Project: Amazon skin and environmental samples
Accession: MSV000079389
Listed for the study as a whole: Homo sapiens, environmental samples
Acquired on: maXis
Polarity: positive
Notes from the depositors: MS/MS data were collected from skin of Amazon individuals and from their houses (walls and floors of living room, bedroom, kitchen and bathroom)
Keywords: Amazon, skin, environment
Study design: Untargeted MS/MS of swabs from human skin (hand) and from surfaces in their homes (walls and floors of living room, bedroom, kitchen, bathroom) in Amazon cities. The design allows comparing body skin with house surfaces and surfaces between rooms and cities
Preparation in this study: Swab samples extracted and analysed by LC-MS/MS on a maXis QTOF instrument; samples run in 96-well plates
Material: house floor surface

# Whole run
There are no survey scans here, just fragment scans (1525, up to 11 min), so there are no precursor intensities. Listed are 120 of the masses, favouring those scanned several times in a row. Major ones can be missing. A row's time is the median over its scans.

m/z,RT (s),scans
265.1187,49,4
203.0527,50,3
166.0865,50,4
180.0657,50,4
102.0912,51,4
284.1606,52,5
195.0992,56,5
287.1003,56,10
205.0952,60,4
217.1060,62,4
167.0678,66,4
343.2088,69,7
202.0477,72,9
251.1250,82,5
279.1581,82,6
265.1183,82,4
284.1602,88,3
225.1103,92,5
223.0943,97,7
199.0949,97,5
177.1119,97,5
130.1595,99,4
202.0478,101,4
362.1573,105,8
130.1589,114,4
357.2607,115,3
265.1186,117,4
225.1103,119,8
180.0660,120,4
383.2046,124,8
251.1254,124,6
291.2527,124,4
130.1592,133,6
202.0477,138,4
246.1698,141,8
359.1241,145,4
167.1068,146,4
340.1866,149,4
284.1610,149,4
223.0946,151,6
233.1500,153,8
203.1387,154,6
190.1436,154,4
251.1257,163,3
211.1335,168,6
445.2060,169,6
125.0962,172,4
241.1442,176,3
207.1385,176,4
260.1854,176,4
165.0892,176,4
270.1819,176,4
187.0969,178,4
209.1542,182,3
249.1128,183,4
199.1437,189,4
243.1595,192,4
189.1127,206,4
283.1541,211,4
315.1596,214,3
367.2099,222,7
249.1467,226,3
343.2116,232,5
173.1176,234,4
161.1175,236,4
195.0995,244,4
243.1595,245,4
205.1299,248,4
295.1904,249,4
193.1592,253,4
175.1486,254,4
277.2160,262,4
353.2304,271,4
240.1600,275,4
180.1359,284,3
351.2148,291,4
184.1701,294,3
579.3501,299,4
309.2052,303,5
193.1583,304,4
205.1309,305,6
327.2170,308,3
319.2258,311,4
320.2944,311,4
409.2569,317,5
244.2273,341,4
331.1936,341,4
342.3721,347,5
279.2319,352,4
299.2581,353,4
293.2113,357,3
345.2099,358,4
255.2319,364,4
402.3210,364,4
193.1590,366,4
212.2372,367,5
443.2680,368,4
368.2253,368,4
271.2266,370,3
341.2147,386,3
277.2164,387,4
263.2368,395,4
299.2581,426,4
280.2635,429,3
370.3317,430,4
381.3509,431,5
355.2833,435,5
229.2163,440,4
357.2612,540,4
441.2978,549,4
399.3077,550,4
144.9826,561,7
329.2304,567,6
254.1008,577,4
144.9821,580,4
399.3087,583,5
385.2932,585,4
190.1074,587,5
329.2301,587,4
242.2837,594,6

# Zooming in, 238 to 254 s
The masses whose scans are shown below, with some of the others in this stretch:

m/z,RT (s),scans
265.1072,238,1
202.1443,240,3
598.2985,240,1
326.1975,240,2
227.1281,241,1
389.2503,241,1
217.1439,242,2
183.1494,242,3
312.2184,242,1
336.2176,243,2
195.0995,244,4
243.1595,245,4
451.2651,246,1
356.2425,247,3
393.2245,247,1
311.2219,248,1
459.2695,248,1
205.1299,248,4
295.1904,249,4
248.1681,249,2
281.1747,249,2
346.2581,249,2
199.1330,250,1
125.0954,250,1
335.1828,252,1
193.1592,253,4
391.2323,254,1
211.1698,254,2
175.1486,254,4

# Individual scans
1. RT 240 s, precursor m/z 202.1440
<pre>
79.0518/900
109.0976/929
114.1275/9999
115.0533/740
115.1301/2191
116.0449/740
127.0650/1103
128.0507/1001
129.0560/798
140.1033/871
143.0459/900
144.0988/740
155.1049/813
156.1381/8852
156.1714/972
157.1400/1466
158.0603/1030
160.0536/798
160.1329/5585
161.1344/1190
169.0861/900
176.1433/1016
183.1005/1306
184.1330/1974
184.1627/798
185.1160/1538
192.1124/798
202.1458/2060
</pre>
Likely formula C10H19NO3 ([M+H]+, ion C10H20NO3+). Likely class: Carboxylic acids and derivatives.
Ranked candidates for C10H19NO3 [M+H]+:
- N-Acetylaminooctanoic acid, CCCCCCC(NC(C)=O)C(=O)O, p=0.38
- not listed, p=0.62
Peak formulas, by exact mass:
- 114.1275 = C7H16N+
- 156.1381 = C9H18NO+
- 160.1329 = C8H18NO2+
- 184.1330 = C10H18NO2+
- 202.1458 = precursor

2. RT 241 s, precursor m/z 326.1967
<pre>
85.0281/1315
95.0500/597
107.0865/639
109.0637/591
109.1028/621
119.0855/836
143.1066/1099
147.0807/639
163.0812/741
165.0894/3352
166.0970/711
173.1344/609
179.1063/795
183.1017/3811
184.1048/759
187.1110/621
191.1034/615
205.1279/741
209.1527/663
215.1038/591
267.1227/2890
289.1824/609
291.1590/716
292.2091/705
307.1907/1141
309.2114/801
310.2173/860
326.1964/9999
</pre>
Tentative composition C17H28NO5+.

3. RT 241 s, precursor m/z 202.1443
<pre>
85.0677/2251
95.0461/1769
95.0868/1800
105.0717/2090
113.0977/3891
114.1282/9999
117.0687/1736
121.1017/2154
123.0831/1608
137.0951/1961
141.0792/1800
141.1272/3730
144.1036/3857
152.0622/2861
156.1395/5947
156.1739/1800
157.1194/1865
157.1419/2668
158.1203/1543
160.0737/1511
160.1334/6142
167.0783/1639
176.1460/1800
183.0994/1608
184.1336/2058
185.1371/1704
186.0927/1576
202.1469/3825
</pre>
The ion is C10H20NO3+. This scan alone may not settle the call.

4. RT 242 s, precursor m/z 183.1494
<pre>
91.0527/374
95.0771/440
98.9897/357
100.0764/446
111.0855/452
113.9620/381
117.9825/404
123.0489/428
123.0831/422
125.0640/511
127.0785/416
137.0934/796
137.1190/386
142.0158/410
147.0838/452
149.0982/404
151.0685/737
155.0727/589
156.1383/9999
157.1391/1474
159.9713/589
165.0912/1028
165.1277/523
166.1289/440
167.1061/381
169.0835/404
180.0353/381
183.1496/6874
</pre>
Likely formula C10H18N2O ([M+H]+, ion C10H19N2O+).
Peak formulas, by exact mass:
- 100.0764 = C5H10NO+
- 156.1383 = C9H18NO+
- 183.1496 = precursor

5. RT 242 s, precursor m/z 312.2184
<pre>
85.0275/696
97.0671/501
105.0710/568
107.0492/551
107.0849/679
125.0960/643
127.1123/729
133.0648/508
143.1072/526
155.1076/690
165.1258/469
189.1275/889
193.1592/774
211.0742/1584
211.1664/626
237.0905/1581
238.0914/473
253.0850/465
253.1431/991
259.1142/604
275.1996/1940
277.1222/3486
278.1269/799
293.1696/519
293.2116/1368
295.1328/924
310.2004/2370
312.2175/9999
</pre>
Neutral losses: C3H9N to 253.1431. Fragments with one fitting formula: 155.1076 C9H15O2+, 143.1072 C8H15O2+, 127.1123 C8H15O+, 107.0849 C8H11+.

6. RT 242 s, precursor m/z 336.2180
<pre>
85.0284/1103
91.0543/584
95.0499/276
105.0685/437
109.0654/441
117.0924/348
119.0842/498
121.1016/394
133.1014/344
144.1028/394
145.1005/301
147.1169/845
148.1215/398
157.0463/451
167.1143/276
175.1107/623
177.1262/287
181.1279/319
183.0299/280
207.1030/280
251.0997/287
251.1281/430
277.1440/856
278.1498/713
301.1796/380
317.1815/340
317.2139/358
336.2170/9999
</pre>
Tentative composition C19H30NO4+.
Peak formulas, by exact mass:
- 85.0284 = C4H5O2+
- 91.0543 = C7H7+
- 95.0499 = C6H7O+
- 109.0654 = C7H9O+
- 121.1016 = C9H13+
- 133.1014 = C10H13+
- 144.1028 = C7H14NO2+
- 145.1005 = C11H13+
- 147.1169 = C11H15+
- 175.1107 = C12H15O+
- 207.1030 = C12H15O3+
- 251.1281 = C14H19O4+
- 277.1440 = C16H21O4+
- 278.1498 = C16H22O4+•
- 301.1796 = C19H25O3+
- 336.2170 = precursor

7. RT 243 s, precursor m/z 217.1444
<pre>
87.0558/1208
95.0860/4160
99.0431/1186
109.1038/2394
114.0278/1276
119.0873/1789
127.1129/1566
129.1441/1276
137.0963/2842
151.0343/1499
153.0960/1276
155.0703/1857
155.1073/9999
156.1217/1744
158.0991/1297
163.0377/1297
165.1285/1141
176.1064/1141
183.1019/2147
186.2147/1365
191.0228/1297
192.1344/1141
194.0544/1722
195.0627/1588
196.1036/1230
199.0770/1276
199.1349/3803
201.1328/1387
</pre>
Tentative composition C11H21O4+.

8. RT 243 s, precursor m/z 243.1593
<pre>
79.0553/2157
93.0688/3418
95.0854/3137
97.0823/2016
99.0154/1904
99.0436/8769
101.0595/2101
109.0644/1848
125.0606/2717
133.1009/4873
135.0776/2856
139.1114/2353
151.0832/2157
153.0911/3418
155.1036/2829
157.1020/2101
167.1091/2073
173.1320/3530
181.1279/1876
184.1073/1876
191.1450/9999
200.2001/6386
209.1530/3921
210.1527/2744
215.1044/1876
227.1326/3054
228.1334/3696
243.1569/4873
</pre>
Fragments with one fitting formula: 173.1320 C13H17+, 125.0606 C7H9O2+, 95.0854 C7H11+, 79.0553 C6H7+.

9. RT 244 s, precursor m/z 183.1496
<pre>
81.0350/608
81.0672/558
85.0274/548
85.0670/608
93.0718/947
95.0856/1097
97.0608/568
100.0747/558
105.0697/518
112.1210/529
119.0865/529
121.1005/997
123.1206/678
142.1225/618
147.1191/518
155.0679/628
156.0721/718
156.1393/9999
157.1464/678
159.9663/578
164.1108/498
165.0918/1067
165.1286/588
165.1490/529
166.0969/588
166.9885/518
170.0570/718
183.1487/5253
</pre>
Likely formula C10H18N2O ([M+H]+, ion C10H19N2O+).
Peak formulas, by exact mass:
- 95.0856 = C7H11+
- 100.0747 = C5H10NO+
- 105.0697 = C8H9+
- 119.0865 = C9H11+
- 121.1005 = C9H13+
- 142.1225 = C8H16NO+
- 156.1393 = C9H18NO+
- 183.1487 = precursor

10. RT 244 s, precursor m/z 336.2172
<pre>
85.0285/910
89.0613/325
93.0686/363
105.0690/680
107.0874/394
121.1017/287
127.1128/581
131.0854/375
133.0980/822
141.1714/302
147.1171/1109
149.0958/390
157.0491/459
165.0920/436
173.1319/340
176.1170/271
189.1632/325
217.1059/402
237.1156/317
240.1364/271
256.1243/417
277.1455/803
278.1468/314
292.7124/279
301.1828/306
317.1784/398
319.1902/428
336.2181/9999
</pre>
Tentative composition C19H30NO4+.

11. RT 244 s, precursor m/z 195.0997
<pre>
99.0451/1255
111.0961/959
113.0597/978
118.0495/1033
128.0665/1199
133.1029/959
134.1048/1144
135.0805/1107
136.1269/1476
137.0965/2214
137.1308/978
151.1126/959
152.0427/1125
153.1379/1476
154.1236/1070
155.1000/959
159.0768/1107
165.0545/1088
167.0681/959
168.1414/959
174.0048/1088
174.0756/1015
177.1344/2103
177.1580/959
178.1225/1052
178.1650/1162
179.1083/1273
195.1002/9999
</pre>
Tentative composition C9H16NaO3+. This scan alone may not settle the call.

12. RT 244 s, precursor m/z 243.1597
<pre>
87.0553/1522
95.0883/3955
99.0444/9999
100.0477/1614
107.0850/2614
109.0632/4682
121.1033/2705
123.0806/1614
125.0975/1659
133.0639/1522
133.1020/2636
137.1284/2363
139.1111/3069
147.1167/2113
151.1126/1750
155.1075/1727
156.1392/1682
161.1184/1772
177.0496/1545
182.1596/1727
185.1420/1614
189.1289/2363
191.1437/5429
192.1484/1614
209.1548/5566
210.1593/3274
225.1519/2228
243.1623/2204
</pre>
Tentative composition C13H23O4+.

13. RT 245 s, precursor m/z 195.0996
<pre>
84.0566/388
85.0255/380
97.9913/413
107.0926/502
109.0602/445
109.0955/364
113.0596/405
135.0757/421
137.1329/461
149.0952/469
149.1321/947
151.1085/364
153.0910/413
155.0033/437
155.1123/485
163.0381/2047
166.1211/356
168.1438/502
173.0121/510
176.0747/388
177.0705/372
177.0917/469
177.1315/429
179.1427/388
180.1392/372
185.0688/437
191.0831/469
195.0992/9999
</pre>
Tentative composition C9H16NaO3+. This scan alone may not settle the call.

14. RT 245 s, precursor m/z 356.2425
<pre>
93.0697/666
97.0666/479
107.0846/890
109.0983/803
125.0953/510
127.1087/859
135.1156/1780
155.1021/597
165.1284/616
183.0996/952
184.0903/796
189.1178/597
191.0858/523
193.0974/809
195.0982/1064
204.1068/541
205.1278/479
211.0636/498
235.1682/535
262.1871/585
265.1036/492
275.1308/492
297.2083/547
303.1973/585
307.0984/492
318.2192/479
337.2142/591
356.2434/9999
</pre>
Fragments with one fitting formula: 165.1284 C11H17O+, 93.0697 C7H9+.

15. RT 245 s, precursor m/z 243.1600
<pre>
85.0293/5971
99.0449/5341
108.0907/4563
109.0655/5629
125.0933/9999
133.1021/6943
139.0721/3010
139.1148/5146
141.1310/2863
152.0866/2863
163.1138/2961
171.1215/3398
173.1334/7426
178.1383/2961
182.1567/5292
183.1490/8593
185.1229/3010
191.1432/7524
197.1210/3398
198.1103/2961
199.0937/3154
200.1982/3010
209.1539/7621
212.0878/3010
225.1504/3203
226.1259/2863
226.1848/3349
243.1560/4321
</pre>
Tentative composition C13H23O4+. This scan alone may not settle the call. Much of the strong signal is not assigned to this ion.

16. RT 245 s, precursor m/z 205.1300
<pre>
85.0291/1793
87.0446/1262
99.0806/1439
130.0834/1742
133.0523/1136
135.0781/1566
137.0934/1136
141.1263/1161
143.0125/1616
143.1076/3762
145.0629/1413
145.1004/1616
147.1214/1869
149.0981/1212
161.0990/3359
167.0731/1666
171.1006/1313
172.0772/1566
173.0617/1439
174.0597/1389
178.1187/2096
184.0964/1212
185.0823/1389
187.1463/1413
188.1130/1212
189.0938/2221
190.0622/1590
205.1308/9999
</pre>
Tentative composition C10H18N2NaO+. This ion alone may not settle the call. Much of the strong signal is not assigned to this ion.

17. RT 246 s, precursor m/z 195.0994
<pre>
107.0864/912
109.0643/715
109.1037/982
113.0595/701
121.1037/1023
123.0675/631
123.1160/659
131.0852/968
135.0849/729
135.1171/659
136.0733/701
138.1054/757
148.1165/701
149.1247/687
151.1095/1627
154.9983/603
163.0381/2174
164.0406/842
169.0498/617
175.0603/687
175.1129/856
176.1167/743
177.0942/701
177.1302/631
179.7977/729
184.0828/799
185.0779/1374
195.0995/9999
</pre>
Tentative composition C9H16NaO3+. This scan alone may not settle the call.

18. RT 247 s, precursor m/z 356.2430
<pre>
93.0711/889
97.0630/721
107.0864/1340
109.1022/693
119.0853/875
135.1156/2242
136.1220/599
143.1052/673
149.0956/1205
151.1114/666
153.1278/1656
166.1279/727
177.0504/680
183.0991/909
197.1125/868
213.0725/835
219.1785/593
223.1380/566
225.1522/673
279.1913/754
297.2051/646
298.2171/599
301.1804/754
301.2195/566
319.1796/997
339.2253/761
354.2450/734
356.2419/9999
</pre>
Fragments with one fitting formula: 153.1278 C10H17O+, 119.0853 C9H11+, 109.1022 C8H13+, 107.0864 C8H11+.

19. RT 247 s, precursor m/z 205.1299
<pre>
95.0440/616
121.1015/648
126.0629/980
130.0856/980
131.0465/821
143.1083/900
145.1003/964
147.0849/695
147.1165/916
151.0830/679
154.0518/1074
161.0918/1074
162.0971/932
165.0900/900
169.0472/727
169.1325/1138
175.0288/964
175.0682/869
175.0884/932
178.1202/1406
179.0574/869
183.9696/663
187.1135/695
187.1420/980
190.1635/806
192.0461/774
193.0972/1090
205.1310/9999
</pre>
Tentative composition C10H18N2NaO+. The call may need more than this one scan.

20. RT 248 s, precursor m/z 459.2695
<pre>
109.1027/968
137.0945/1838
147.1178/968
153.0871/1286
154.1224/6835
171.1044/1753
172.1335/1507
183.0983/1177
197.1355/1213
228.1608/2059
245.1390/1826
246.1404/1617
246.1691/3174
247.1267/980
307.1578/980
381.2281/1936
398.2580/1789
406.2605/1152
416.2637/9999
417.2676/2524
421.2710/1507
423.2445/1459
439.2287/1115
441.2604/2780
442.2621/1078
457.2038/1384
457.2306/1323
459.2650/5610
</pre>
Neutral losses: H2O to 441.2604, HNCO to 416.2637. Fragments with one fitting formula: 147.1178 C11H15+.

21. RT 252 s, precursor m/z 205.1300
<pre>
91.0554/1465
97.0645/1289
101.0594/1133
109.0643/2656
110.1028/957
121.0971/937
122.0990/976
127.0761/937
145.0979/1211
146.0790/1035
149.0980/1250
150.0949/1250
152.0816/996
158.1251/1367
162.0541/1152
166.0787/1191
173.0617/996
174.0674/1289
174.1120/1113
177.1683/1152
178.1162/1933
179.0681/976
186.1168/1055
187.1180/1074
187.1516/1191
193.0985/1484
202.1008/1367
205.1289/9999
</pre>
Neutral losses: H2O to 187.1180. Fragments with one fitting formula: 121.0971 C4H13N2O2+.

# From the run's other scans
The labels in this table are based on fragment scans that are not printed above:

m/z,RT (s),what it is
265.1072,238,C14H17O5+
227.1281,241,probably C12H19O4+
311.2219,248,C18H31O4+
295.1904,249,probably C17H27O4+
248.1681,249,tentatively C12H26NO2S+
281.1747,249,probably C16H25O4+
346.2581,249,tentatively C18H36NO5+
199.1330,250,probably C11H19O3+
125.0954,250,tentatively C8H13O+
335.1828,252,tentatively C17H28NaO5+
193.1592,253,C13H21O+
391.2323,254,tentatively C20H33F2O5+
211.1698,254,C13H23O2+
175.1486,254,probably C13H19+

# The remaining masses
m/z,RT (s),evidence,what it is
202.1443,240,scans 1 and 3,probably C10H19NO3 [M+H]+
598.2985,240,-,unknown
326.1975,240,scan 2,tentatively C17H28NO5+
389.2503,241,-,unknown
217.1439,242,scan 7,tentatively C11H21O4+
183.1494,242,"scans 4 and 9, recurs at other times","probably C10H18N2O [M+H]+ (perhaps background, or a peak's tail)"
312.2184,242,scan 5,unknown
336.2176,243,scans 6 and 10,tentatively C19H30NO4+
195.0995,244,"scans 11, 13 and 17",tentatively C9H16NaO3+
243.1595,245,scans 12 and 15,tentatively C13H23O4+
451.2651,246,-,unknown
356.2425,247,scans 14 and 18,unknown
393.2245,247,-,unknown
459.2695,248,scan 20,unknown
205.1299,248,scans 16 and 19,tentatively C10H18N2NaO+ (the spectrum may be mixed)